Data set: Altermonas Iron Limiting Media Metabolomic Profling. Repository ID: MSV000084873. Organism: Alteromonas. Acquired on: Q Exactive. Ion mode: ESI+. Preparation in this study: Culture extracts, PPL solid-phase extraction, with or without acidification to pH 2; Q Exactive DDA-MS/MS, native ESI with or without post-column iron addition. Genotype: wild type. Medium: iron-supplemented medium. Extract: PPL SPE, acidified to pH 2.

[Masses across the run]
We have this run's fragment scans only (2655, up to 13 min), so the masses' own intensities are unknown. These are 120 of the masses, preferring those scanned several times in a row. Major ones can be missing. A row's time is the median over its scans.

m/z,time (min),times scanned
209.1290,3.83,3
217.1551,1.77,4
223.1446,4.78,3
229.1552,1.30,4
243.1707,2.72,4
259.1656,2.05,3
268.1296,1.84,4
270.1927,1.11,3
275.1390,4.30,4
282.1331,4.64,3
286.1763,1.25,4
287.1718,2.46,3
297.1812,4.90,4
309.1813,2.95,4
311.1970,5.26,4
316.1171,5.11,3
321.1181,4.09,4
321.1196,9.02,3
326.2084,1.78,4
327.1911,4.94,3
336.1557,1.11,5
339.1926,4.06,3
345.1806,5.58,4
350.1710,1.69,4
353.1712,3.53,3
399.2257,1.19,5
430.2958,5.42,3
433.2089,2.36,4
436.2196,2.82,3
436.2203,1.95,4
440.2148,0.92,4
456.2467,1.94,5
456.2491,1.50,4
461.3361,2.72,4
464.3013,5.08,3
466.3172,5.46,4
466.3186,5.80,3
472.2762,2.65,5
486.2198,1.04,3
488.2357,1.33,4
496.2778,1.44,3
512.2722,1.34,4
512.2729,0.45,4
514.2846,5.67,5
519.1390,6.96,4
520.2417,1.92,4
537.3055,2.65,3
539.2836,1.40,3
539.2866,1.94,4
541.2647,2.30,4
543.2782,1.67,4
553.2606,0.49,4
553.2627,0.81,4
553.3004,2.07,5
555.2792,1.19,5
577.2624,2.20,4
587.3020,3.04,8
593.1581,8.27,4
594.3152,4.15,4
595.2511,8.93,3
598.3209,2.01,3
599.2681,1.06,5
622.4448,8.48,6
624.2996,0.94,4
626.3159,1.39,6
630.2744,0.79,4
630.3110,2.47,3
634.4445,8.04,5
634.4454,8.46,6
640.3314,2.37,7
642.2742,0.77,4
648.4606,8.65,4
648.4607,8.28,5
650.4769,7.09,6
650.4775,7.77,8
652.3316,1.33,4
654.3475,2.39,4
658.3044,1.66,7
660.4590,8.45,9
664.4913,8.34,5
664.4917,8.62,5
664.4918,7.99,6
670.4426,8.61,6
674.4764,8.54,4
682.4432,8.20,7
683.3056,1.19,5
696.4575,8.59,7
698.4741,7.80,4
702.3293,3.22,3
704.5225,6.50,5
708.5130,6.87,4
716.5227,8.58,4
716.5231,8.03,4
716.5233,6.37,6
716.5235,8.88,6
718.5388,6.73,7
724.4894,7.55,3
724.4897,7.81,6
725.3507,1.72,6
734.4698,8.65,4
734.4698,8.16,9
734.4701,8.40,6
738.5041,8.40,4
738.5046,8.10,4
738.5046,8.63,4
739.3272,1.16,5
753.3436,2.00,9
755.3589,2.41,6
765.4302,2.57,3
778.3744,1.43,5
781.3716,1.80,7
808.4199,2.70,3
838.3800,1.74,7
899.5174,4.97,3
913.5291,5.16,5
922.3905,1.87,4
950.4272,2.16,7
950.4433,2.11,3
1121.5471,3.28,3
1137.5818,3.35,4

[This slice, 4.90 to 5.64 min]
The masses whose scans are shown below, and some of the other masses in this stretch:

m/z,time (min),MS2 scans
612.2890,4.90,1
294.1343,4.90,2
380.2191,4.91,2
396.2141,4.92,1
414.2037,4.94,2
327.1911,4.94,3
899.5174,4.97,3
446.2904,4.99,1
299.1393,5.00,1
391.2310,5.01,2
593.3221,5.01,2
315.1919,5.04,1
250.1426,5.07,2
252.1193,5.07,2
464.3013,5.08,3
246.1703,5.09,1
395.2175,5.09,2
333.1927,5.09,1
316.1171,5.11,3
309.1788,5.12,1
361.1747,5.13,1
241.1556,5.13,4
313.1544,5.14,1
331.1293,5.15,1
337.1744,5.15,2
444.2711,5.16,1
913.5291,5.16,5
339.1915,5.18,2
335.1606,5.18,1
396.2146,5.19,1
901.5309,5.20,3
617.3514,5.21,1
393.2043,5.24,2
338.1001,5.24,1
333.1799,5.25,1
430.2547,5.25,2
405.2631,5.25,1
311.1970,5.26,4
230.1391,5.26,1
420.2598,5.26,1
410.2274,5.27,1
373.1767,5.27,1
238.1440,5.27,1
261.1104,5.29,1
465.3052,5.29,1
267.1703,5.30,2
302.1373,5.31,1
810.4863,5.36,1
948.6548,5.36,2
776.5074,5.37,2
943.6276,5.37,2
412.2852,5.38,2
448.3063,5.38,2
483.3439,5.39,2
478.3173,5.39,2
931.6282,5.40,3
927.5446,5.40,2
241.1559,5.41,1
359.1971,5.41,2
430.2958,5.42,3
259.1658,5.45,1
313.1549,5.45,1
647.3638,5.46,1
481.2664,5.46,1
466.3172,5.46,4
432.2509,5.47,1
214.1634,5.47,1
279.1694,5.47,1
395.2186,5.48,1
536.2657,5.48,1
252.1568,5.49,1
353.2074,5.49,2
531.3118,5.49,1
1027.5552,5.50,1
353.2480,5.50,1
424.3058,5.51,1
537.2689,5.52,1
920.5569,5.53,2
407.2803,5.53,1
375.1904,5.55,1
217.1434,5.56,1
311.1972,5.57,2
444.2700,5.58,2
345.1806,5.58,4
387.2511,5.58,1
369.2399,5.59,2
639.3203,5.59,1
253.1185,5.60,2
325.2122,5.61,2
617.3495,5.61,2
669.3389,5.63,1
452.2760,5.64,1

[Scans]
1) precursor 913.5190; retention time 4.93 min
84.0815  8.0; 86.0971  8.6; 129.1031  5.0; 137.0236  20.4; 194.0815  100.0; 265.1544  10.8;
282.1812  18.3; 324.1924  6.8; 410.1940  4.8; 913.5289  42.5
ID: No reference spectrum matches. No confident formula. Fragments with one fitting formula: 86.0971 C5H12N+, 84.0815 C5H10N+.

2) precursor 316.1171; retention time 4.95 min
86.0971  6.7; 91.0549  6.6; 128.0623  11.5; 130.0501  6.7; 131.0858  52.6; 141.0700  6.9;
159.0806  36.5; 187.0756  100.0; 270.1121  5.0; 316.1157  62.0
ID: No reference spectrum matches. Formula candidates: C17H18NO5+, score 0.61. If right, neutral C17H17NO5, [M+H]+. If C17H18NO5+: assigned ions: 270.1121 C16H16NO3+, 187.0756 C12H11O2+, 159.0806 C11H11O+, 141.0700 C11H9+, 131.0858 C10H11+, 130.0501 C5H8NO3+, 91.0549 C7H7+, 86.0971 C5H12N+. Neutral losses: C5H7NO3 to 187.0756.

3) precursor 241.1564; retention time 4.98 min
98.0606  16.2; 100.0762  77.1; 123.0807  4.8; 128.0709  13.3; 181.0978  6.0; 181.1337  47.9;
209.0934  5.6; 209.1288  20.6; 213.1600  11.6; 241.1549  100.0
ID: Likely formula C12H20N2O3 ([M+H]+, ion C12H21N2O3+). Likely class: Carboxylic acids and derivatives.
Annotated peaks:
  98.0606 C5H8NO+
  100.0762 C5H10NO+
  123.0807 C8H11O+
  128.0709 C6H10NO2+
  181.0978 C9H13N2O2+
  181.1337 C10H17N2O+
  209.1288 C11H17N2O2+
  213.1600 C11H21N2O2+
  241.1549 precursor
Candidates for C12H20N2O3 [M+H]+, with the chance of each:
  Gallaecimonamide B, COC12CCCN1C(=O)C(CC(C)C)NC2=O (0.21)
  Methylcordysinin A, COC1CCC2C(=O)NC(CC(C)C)C(=O)N12 (0.13)
  none of these (0.66)

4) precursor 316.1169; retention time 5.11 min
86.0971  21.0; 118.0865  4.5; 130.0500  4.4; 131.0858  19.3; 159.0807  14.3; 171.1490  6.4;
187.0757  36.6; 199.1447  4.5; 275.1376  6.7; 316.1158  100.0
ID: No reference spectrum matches. Formula candidates: C17H18NO5+, score 0.39. Fragments with one fitting formula: 131.0858 C10H11+, 130.0500 C5H8NO3+, 118.0865 C5H12NO2+, 86.0971 C5H12N+. Commonly read as 86.0971 (leucine or isoleucine immonium), though other structures fit.

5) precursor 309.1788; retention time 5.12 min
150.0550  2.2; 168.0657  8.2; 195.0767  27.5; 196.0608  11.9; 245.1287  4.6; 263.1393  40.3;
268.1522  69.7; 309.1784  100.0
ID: Ion formula probably C14H26N2NaO4+.

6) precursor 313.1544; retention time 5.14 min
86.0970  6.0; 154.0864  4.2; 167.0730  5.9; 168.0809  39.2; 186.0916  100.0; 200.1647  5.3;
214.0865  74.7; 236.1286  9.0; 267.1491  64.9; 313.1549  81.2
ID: Ion formula probably C18H21N2O3+. This ion alone may not settle the call.
Annotated peaks:
  86.0970 C5H12N+
  154.0864 C8H12NO2+
  168.0809 C12H10N+
  186.0916 C12H12NO+
  214.0865 C13H12NO2+
  236.1286 C13H18NO3+
  267.1491 C17H19N2O+
  313.1549 precursor

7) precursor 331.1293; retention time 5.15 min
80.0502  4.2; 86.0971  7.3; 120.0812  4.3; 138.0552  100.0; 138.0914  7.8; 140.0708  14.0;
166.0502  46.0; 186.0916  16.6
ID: Likely formula C17H18N2O5 ([M+H]+, ion C17H19N2O5+). Likely class: Carboxylic acids and derivatives.
Annotated peaks:
  80.0502 C5H6N+
  86.0971 C5H12N+
  120.0812 C8H10N+
  138.0552 C7H8NO2+
  138.0914 C8H12NO+
  140.0708 C7H10NO2+
  166.0502 C8H8NO3+
  186.0916 C12H12NO+

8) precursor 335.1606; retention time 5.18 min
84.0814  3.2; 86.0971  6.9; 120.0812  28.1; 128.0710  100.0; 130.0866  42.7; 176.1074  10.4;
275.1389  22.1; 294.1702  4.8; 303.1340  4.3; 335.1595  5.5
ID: Likely formula C17H22N2O5 ([M+H]+, ion C17H23N2O5+).
Annotated peaks:
  86.0971 C5H12N+
  120.0812 C8H10N+
  128.0710 C6H10NO2+
  130.0866 C6H12NO2+
  176.1074 C11H14NO+
  275.1389 C15H19N2O3+
  303.1340 C16H19N2O4+
  335.1595 precursor

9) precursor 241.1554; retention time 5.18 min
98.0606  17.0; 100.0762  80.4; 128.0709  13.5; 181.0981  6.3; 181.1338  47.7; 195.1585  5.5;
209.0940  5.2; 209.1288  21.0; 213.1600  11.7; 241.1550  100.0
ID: Likely formula C12H20N2O3 ([M+H]+, ion C12H21N2O3+).
Annotated peaks:
  98.0606 C5H8NO+
  100.0762 C5H10NO+
  128.0709 C6H10NO2+
  181.0981 C9H13N2O2+
  181.1338 C10H17N2O+
  209.1288 C11H17N2O2+
  213.1600 C11H21N2O2+
  241.1550 precursor
Candidates for C12H20N2O3 [M+H]+, with the chance of each:
  Gallaecimonamide B, COC12CCCN1C(=O)C(CC(C)C)NC2=O (0.21)
  Methylcordysinin A, COC1CCC2C(=O)NC(CC(C)C)C(=O)N12 (0.13)
  none of these (0.66)

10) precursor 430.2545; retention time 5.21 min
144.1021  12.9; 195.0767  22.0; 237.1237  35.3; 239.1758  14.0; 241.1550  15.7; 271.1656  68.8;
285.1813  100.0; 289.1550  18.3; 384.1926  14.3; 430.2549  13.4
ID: Likely formula C20H35N3O7 ([M+H]+, ion C20H36N3O7+).
Annotated peaks:
  144.1021 C7H14NO2+
  195.0767 C9H11N2O3+
  237.1237 C12H17N2O3+
  239.1758 C13H23N2O2+
  241.1550 C12H21N2O3+
  271.1656 C13H23N2O4+
  285.1813 C14H25N2O4+
  430.2549 precursor

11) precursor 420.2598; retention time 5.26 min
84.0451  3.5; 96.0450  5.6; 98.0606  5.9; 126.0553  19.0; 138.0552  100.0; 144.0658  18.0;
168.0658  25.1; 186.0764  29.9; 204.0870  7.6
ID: Likely formula C20H37NO8 ([M+H]+, ion C20H38NO8+).
Annotated peaks:
  96.0450 C5H6NO+
  98.0606 C5H8NO+
  126.0553 C6H8NO2+
  138.0552 C7H8NO2+
  144.0658 C6H10NO3+
  168.0658 C8H10NO3+
  186.0764 C8H12NO4+
  204.0870 C8H14NO5+
Candidates for C20H37NO8 [M+H]+, with the chance of each:
  CC(=O)N(C(=O)CCCCCCCCCCCO)C1C(O)OC(CO)C(O)C1O (in silico) (0.12)
  CC(=O)NC1C(OCCCCCCCCCCCC(=O)O)OC(CO)C(O)C1O (in silico) (0.03)
  none of these (0.85)

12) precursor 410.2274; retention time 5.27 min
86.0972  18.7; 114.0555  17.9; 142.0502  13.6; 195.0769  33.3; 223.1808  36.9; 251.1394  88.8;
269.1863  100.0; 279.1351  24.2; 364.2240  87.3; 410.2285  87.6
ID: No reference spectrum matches. Formula candidates: C20H32N3O6+, score 0.35. Fragments with one fitting formula: 142.0502 C6H8NO3+, 114.0555 C5H8NO2+, 86.0972 C5H12N+. Commonly read as 86.0972 (leucine or isoleucine immonium), though other structures fit.

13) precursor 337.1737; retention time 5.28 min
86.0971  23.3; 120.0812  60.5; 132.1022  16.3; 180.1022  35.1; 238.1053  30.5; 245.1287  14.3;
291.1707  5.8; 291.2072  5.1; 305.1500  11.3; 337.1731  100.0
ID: Likely formula C15H26N2O5 ([M+Na]+, ion C15H26N2NaO5+). A better scan would help confirm this.
Annotated peaks:
  86.0971 C5H12N+
  120.0812 C8H10N+
  132.1022 C6H14NO2+
  180.1022 C10H14NO2+
  238.1053 C10H17NNaO4+
  245.1287 C14H17N2O2+
  337.1731 precursor

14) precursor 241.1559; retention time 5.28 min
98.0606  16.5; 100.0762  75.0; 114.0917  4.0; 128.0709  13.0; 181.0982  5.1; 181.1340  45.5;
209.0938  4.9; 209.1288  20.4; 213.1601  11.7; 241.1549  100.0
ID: Likely formula C12H20N2O3 ([M+H]+, ion C12H21N2O3+).
Annotated peaks:
  98.0606 C5H8NO+
  100.0762 C5H10NO+
  114.0917 C6H12NO+
  128.0709 C6H10NO2+
  181.0982 C9H13N2O2+
  181.1340 C10H17N2O+
  209.1288 C11H17N2O2+
  213.1601 C11H21N2O2+
  241.1549 precursor
Candidates for C12H20N2O3 [M+H]+, with the chance of each:
  Gallaecimonamide B, COC12CCCN1C(=O)C(CC(C)C)NC2=O (0.21)
  Methylcordysinin A, COC1CCC2C(=O)NC(CC(C)C)C(=O)N12 (0.13)
  none of these (0.66)

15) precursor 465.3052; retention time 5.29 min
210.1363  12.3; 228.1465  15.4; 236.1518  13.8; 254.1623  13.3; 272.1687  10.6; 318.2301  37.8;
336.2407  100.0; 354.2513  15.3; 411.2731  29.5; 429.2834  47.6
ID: The ion is C26H42NO6+. The selected precursor is its M+1 isotope peak.

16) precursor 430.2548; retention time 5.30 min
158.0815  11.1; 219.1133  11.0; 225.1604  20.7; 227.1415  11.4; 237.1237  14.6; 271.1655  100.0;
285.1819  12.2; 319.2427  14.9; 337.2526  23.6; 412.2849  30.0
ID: Likely formula C20H35N3O7 ([M+H]+, ion C20H36N3O7+). Likely class: Carboxylic acids and derivatives. A better scan would help confirm this.
Annotated peaks:
  158.0815 C7H12NO3+
  219.1133 C12H15N2O2+
  225.1604 C12H21N2O2+
  227.1415 C14H17N3+•
  237.1237 C12H17N2O3+
  271.1655 C13H23N2O4+
  285.1819 C14H25N2O4+

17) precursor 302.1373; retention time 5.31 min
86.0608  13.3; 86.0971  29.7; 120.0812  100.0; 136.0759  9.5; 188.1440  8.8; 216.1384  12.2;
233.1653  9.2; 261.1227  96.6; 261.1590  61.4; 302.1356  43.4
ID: Ion formula probably C15H21NNaO4+. This ion alone may not settle the call.

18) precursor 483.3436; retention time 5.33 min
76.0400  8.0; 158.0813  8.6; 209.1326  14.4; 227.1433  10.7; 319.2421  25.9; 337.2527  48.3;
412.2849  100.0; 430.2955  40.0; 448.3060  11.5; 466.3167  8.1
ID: Neutral formula C26H43NO6 ([M+NH4]+); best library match glycocholic acid, SMILES CC(CCC(=O)NCC(=O)O)C1CCC2C3C(O)CC4CC(O)CCC4(C)C3CC(O)C12C. Isomers are not excluded.
Annotated peaks:
  76.0400 C2H6NO2+
  158.0813 C7H12NO3+
  209.1326 C16H17+
  227.1433 C16H19O+
  319.2421 C24H31+
  337.2527 C24H33O+
  412.2849 C26H38NO3+
  430.2955 C26H40NO4+

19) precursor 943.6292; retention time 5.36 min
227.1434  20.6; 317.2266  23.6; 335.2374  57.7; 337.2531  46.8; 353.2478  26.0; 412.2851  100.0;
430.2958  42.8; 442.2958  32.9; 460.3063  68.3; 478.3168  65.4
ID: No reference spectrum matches. No confident formula.

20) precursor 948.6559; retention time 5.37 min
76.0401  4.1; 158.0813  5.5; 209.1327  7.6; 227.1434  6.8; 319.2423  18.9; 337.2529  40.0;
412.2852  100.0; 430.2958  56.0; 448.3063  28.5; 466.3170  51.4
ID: Elutes with scan 18, and the two masses fit one molecule, C26H43NO6, as [M+NH4]+ there and [2M+NH4]+ here. [2M+NH4]+ of C26H43NO6; best candidate, uncertain: glycocholic acid, CC(CCC(=O)NCC(=O)O)C1CCC2C3C(O)CC4CC(O)CCC4(C)C3CC(O)C12C. This ion alone may not settle the call.
Annotated peaks:
  76.0401 C2H6NO2+
  158.0813 C7H12NO3+
  209.1327 C16H17+
  227.1434 C16H19O+
  319.2423 C24H31+
  337.2529 C24H33O+
  412.2852 C26H38NO3+
  430.2958 C26H40NO4+
  448.3063 C26H42NO5+
  466.3170 C26H44NO6+

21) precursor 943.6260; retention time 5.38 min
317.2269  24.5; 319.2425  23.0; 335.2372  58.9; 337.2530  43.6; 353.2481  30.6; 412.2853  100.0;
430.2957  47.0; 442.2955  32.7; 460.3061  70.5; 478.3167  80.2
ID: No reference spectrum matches. No confident formula.

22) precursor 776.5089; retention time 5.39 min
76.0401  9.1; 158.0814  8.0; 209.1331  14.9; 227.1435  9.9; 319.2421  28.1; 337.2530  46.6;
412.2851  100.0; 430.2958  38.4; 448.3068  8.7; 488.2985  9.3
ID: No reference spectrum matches. No confident formula. Fragments with one fitting formula: 158.0814 C7H12NO3+, 76.0401 C2H6NO2+.

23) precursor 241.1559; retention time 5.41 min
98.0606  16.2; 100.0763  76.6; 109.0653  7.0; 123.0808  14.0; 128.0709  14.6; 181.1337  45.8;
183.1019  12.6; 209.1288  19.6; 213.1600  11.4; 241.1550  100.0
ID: Likely formula C12H20N2O3 ([M+H]+, ion C12H21N2O3+). Likely class: Carboxylic acids and derivatives.
Annotated peaks:
  98.0606 C5H8NO+
  100.0763 C5H10NO+
  109.0653 C7H9O+
  123.0808 C8H11O+
  128.0709 C6H10NO2+
  181.1337 C10H17N2O+
  183.1019 C10H15O3+
  209.1288 C11H17N2O2+
  213.1600 C11H21N2O2+
  241.1550 precursor
Candidates for C12H20N2O3 [M+H]+, with the chance of each:
  Gallaecimonamide B, COC12CCCN1C(=O)C(CC(C)C)NC2=O (0.21)
  Methylcordysinin A, COC1CCC2C(=O)NC(CC(C)C)C(=O)N12 (0.13)
  none of these (0.66)

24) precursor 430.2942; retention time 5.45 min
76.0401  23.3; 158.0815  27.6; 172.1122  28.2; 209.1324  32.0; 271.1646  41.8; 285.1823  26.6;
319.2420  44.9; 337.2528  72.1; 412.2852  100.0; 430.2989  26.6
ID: Elutes with scan 18, and the two masses fit one molecule, C26H43NO6, as [M+NH4]+ there and [M+H-2H2O]+ here. So this ion is probably C26H40NO4+.
Annotated peaks:
  76.0401 C2H6NO2+
  158.0815 C7H12NO3+
  172.1122 C12H14N+
  209.1324 C16H17+
  319.2420 C24H31+
  337.2528 C24H33O+
  412.2852 C26H38NO3+
  430.2989 precursor

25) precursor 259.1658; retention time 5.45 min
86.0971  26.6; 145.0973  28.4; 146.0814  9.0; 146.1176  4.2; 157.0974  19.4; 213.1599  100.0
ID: Tentatively CC(C)CC(=NO)C(=O)NC(CC(C)C)C(=O)O or a related isomer (C12H22N2O4, [M+H]+). Likely class: Carboxylic acids and derivatives.
Annotated peaks:
  86.0971 C5H12N+
  145.0973 C6H13N2O2+
  146.0814 C6H12NO3+
  146.1176 C7H16NO2+
  157.0974 C7H13N2O2+
  213.1599 C11H21N2O2+

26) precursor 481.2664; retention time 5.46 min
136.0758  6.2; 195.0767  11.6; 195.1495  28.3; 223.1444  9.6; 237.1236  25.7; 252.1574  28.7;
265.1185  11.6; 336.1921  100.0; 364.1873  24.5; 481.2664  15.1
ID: Likely formula C23H36N4O7 ([M+H]+, ion C23H37N4O7+).
Annotated peaks:
  136.0758 C8H10NO+
  195.0767 C9H11N2O3+
  195.1495 C11H19N2O+
  223.1444 C12H19N2O2+
  237.1236 C12H17N2O3+
  265.1185 C13H17N2O4+
  336.1921 C17H26N3O4+
  364.1873 C18H26N3O5+
  481.2664 precursor

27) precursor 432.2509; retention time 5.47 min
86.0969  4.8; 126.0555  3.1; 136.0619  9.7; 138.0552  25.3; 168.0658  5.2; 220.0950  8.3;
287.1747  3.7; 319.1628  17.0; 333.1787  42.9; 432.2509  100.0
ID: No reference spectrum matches. No confident formula. Fragments with one fitting formula: 168.0658 C8H10NO3+, 138.0552 C7H8NO2+, 136.0619 C5H6N5+, 126.0555 C6H8NO2+, 86.0969 C5H12N+. Commonly read as 136.0619 (protonated adenine), though other structures fit.

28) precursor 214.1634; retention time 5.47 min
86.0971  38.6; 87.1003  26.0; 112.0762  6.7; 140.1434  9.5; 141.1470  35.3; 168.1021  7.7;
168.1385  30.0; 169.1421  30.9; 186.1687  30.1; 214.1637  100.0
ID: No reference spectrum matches. No confident formula. Neutral losses: CO to 186.1687, CH3NO to 169.1421. Fragments with one fitting formula: 140.1434 C9H18N+, 86.0971 C5H12N+. Commonly read as 86.0971 (leucine or isoleucine immonium), though other structures fit.

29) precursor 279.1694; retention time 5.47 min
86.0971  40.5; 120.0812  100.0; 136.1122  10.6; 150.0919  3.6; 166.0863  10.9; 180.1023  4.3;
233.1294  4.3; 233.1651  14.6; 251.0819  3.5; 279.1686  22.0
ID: Tentatively H-Phe-Leu-OH, CC(C)CC(NC(=O)C(N)Cc1ccccc1)C(=O)O or a related isomer (C15H22N2O3, [M+H]+).
Annotated peaks:
  86.0971 C5H12N+
  120.0812 C8H10N+
  136.1122 C9H14N+
  166.0863 C9H12NO2+
  180.1023 C10H14NO2+
  233.1294 C13H17N2O2+
  233.1651 C14H21N2O+
  279.1686 precursor

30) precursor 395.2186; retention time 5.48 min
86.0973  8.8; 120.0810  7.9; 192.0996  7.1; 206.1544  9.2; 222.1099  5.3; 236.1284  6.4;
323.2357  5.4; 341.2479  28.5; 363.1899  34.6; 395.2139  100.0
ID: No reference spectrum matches. No confident formula. Fragments with one fitting formula: 120.0810 C8H10N+, 86.0973 C5H12N+. Commonly read as 120.0810 (phenylalanine immonium), 86.0973 (leucine or isoleucine immonium), though other structures fit.

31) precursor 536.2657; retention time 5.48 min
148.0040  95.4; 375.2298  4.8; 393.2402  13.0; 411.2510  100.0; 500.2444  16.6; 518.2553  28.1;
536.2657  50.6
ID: [M+Na]+ of C26H43NO7S; probably CC(CCC(=O)NCCS(=O)(=O)O)C1CCC2C3C(O)CC4CC(=O)CCC4(C)C3CC(O)C12C or a near isomer.
Annotated peaks:
  411.2510 C24H36NaO4+
  518.2553 C26H41NNaO6S+
  536.2657 precursor
Candidates for C26H43NO7S [M+Na]+, with the chance of each:
  CC(CCC(=O)NCCS(=O)(=O)O)C1CCC2C3C(O)CC4CC(=O)CCC4(C)C3CC(O)C12C (0.29)
  none of these (0.71)

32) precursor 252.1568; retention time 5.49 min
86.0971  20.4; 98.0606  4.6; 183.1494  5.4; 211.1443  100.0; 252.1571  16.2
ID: The ion is C12H23NNaO3+. This ion alone may not settle the call. Some main peaks are unassigned, so the spectrum may be mixed.

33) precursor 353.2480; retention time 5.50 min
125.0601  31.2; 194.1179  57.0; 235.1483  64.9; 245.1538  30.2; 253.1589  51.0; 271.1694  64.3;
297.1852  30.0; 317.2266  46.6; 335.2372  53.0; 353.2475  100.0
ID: The ion is C24H33O2+. A better scan would help confirm this.
Annotated peaks:
  125.0601 C7H9O2+
  235.1483 C18H19+
  245.1538 C16H21O2+
  253.1589 C18H21O+
  271.1694 C18H23O2+
  297.1852 C20H25O2+
  317.2266 C24H29+
  335.2372 C24H31O+
  353.2475 precursor

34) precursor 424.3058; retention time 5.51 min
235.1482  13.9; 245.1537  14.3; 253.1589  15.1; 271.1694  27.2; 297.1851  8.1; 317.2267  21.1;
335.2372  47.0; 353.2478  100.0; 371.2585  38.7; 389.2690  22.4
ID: [M+NH4]+ of C24H38O5; best candidate, uncertain: 7-Ketodeoxycholic acid, CC(CCC(=O)O)C1CCC2C3C(=O)CC4CC(O)CCC4(C)C3CC(O)C12C.
Annotated peaks:
  335.2372 C24H31O+
  353.2478 C24H33O2+
  371.2585 C24H35O3+
  389.2690 C24H37O4+
Candidates for C24H38O5 [M+NH4]+, with the chance of each:
  7-Ketodeoxycholic acid, CC(CCC(=O)O)C1CCC2C3C(=O)CC4CC(O)CCC4(C)C3CC(O)C12C (0.66)
  none of these (0.34)

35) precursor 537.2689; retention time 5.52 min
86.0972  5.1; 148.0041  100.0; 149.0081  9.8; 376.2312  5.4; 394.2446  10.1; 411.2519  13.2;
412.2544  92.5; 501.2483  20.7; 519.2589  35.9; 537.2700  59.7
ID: [M+Na]+ of C26H43NO7S; probably CC(CCC(=O)NCCS(=O)(=O)O)C1CCC2C3C(O)CC4CC(=O)CCC4(C)C3CC(O)C12C or a near isomer. The selected precursor is its M+1 isotope peak.

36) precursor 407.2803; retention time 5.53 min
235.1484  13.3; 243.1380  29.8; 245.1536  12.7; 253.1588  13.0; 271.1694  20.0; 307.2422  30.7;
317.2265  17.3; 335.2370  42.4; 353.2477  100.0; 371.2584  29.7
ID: Elutes with scan 34, and together they fit one molecule, C24H38O5, as [M+NH4]+ there and [M+H]+ here. Going by this scan only: [M+H]+ of 3-alpha-7-beta-12-keto (C24H38O5); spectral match. CC(CCC(=O)O)C1CCC2C3C(O)CC4CC(O)CCC4(C)C3CC(=O)C12C.
Annotated peaks:
  245.1536 C16H21O2+
  307.2422 C23H31+
  317.2265 C24H29+
  335.2370 C24H31O+
  353.2477 C24H33O2+
  371.2584 C24H35O3+

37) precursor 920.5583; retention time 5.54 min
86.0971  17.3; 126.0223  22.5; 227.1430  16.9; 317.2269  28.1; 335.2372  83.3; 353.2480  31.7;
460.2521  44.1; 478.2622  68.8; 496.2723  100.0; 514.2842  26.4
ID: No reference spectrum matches. No confident formula. Fragments with one fitting formula: 86.0971 C5H12N+. Commonly read as 86.0971 (leucine or isoleucine immonium), though other structures fit.

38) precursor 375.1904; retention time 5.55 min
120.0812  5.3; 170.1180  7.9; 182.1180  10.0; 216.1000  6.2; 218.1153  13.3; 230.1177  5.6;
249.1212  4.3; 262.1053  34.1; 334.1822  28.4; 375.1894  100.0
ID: Likely formula C18H28N2O5 ([M+Na]+, ion C18H28N2NaO5+). Likely class: Carboxylic acids and derivatives. This ion alone may not settle the call.
Annotated peaks:
  120.0812 C8H10N+
  170.1180 C9H16NO2+
  182.1180 C10H16NO2+
  216.1000 C11H15NNaO2+
  218.1153 C11H17NNaO2+
  230.1177 C14H16NO2+
  249.1212 C11H18N2NaO3+
  262.1053 C12H17NNaO4+
  375.1894 precursor

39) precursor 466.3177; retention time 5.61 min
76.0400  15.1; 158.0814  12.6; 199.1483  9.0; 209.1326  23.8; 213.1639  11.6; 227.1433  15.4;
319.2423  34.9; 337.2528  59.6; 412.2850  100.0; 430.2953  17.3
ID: This mass peaks at the same time as that of scan 18, and together they fit one molecule, C26H43NO6, as [M+NH4]+ there and [M+H]+ here. Neutral formula C26H43NO6 ([M+H]+); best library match glycocholic acid, SMILES CC(CCC(=O)NCC(=O)O)C1CCC2C3C(O)CC4CC(O)CCC4(C)C3CC(O)C12C. Stereochemistry is not determined.
Annotated peaks:
  76.0400 C2H6NO2+
  158.0814 C7H12NO3+
  199.1483 C15H19+
  209.1326 C16H17+
  213.1639 C16H21+
  227.1433 C16H19O+
  319.2423 C24H31+
  337.2528 C24H33O+
  412.2850 C26H38NO3+
  430.2953 C26H40NO4+

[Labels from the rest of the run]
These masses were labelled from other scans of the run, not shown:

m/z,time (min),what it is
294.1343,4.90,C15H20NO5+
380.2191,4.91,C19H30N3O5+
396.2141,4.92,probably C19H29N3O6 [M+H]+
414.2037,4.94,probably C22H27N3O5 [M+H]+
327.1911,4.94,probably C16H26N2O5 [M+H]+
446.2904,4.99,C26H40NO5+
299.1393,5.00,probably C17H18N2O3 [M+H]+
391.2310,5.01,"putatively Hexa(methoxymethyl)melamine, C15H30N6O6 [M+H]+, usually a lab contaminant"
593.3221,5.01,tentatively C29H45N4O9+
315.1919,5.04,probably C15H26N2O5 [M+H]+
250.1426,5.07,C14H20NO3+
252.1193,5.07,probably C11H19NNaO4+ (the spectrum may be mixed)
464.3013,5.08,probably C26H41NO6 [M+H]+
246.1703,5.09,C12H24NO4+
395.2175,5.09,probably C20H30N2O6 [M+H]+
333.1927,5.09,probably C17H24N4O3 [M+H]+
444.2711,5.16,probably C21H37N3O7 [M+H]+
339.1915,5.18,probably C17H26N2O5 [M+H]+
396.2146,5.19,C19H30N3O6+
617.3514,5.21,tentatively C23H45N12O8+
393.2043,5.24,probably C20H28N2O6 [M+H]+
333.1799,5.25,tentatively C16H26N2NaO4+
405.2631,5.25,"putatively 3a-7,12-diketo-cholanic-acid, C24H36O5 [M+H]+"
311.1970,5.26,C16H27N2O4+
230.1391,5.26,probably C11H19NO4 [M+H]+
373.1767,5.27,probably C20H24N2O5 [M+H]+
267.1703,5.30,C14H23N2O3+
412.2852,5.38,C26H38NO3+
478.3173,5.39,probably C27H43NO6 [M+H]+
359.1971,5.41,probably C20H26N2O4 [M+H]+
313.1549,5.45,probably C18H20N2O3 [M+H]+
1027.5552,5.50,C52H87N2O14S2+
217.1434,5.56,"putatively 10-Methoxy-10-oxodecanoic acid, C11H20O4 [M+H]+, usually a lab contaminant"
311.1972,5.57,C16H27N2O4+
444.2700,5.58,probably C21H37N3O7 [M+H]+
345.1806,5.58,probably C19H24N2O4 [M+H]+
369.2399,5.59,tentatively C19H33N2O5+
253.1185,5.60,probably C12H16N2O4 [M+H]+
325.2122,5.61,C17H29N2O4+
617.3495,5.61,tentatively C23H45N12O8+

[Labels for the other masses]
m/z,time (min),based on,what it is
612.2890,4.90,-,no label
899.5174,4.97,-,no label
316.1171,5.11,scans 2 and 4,no label
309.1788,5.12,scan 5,tentatively C14H26N2NaO4+
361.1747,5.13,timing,probably [M+Na]+ of the molecule that gives 339.1915 (C17H26N2O5)
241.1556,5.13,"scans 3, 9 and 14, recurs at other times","probably C12H20N2O3 [M+H]+ (perhaps background, or a peak's tail)"
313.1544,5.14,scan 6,tentatively C18H21N2O3+
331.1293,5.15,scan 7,probably C17H18N2O5 [M+H]+
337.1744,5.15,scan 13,probably C15H26N2O5 [M+Na]+
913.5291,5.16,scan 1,no label
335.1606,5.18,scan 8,probably C17H22N2O5 [M+H]+
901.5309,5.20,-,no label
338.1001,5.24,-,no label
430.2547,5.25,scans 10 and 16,probably C20H35N3O7 [M+H]+
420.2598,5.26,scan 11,probably C20H37NO8 [M+H]+
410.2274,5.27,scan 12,no label
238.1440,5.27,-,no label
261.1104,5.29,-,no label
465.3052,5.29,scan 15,perhaps an isotope peak of C26H42NO6+
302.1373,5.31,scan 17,tentatively C15H21NNaO4+
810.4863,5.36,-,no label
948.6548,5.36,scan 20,"tentatively glycocholic acid, C26H43NO6 [2M+NH4]+"
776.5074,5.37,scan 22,no label
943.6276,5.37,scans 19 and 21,no label
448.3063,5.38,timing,probably [M+H-H2O]+ of the molecule that gives 466.3172 (putatively glycocholic acid)
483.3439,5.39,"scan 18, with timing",probably [M+NH4]+ of the molecule that gives 466.3172 (putatively glycocholic acid)
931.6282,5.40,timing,probably [2M+H]+ of the molecule that gives 466.3172 (putatively glycocholic acid)
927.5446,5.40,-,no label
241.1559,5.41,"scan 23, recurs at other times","probably C12H20N2O3 [M+H]+ (perhaps background, or a peak's tail)"
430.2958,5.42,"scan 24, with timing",probably [M+H-2H2O]+ of the molecule that gives 466.3172 (putatively glycocholic acid)
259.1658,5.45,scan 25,"tentatively CC(C)CC(=NO)C(=O)NC(CC(C)C)C(=O)O or an isomer, C12H22N2O4 [M+H]+"
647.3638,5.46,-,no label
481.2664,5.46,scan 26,probably C23H36N4O7 [M+H]+
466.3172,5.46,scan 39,"putatively glycocholic acid, C26H43NO6 [M+H]+"
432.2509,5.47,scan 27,no label
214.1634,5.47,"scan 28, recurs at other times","no label (perhaps background, or a peak's tail)"
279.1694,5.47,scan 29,"tentatively H-Phe-Leu-OH or an isomer, C15H22N2O3 [M+H]+"
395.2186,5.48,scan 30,no label
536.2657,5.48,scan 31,"likely CC(CCC(=O)NCCS(=O)(=O)O)C1CCC2C3C(O)CC4CC(=O)CCC4(C)C3CC(O)C12C or an isomer, C26H43NO7S [M+Na]+"
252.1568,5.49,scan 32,probably C12H23NNaO3+ (the spectrum may be mixed)
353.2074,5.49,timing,probably [M+H]+ of the molecule that gives 375.1904 (C18H28N2O5)
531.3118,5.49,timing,probably [M+NH4]+ of the molecule that gives 536.2657 (C26H43NO7S)
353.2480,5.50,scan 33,probably C24H33O2+
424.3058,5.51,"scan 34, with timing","tentatively 7-Ketodeoxycholic acid, C24H38O5 [M+NH4]+, though it may just be [M+NH4]+ of the molecule that gives 407.2803 (putatively 3-alpha-7-beta-12-keto)"
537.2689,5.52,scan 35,perhaps an isotope peak of C26H43NNaO7S+
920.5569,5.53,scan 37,no label
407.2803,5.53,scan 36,"putatively 3-alpha-7-beta-12-keto, C24H38O5 [M+H]+"
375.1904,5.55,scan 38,probably C18H28N2O5 [M+Na]+
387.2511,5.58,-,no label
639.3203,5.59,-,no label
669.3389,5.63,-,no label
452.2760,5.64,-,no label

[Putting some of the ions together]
- At 5.18 min, 2 masses probably come from one molecule, C17H26N2O5: 339.1915 [M+H]+ and 361.1747 [M+Na]+.
- At 5.46 min, 5 masses probably come from one molecule, putatively glycocholic acid (C26H43NO6): 466.3172 [M+H]+, 483.3439 [M+NH4]+, 448.3063 [M+H-H2O]+, 430.2958 [M+H-2H2O]+ and 931.6282 [2M+H]+.
- At 5.48 min, 2 masses probably come from one molecule, likely CC(CCC(=O)NCCS(=O)(=O)O)C1CCC2C3C(O)CC4CC(=O)CCC4(C)C3CC(O)C12C or an isomer (C26H43NO7S): 536.2657 [M+Na]+ and 531.3118 [M+NH4]+.
- At 5.55 min, 2 masses probably come from one molecule, C18H28N2O5: 375.1904 [M+Na]+ and 353.2074 [M+H]+.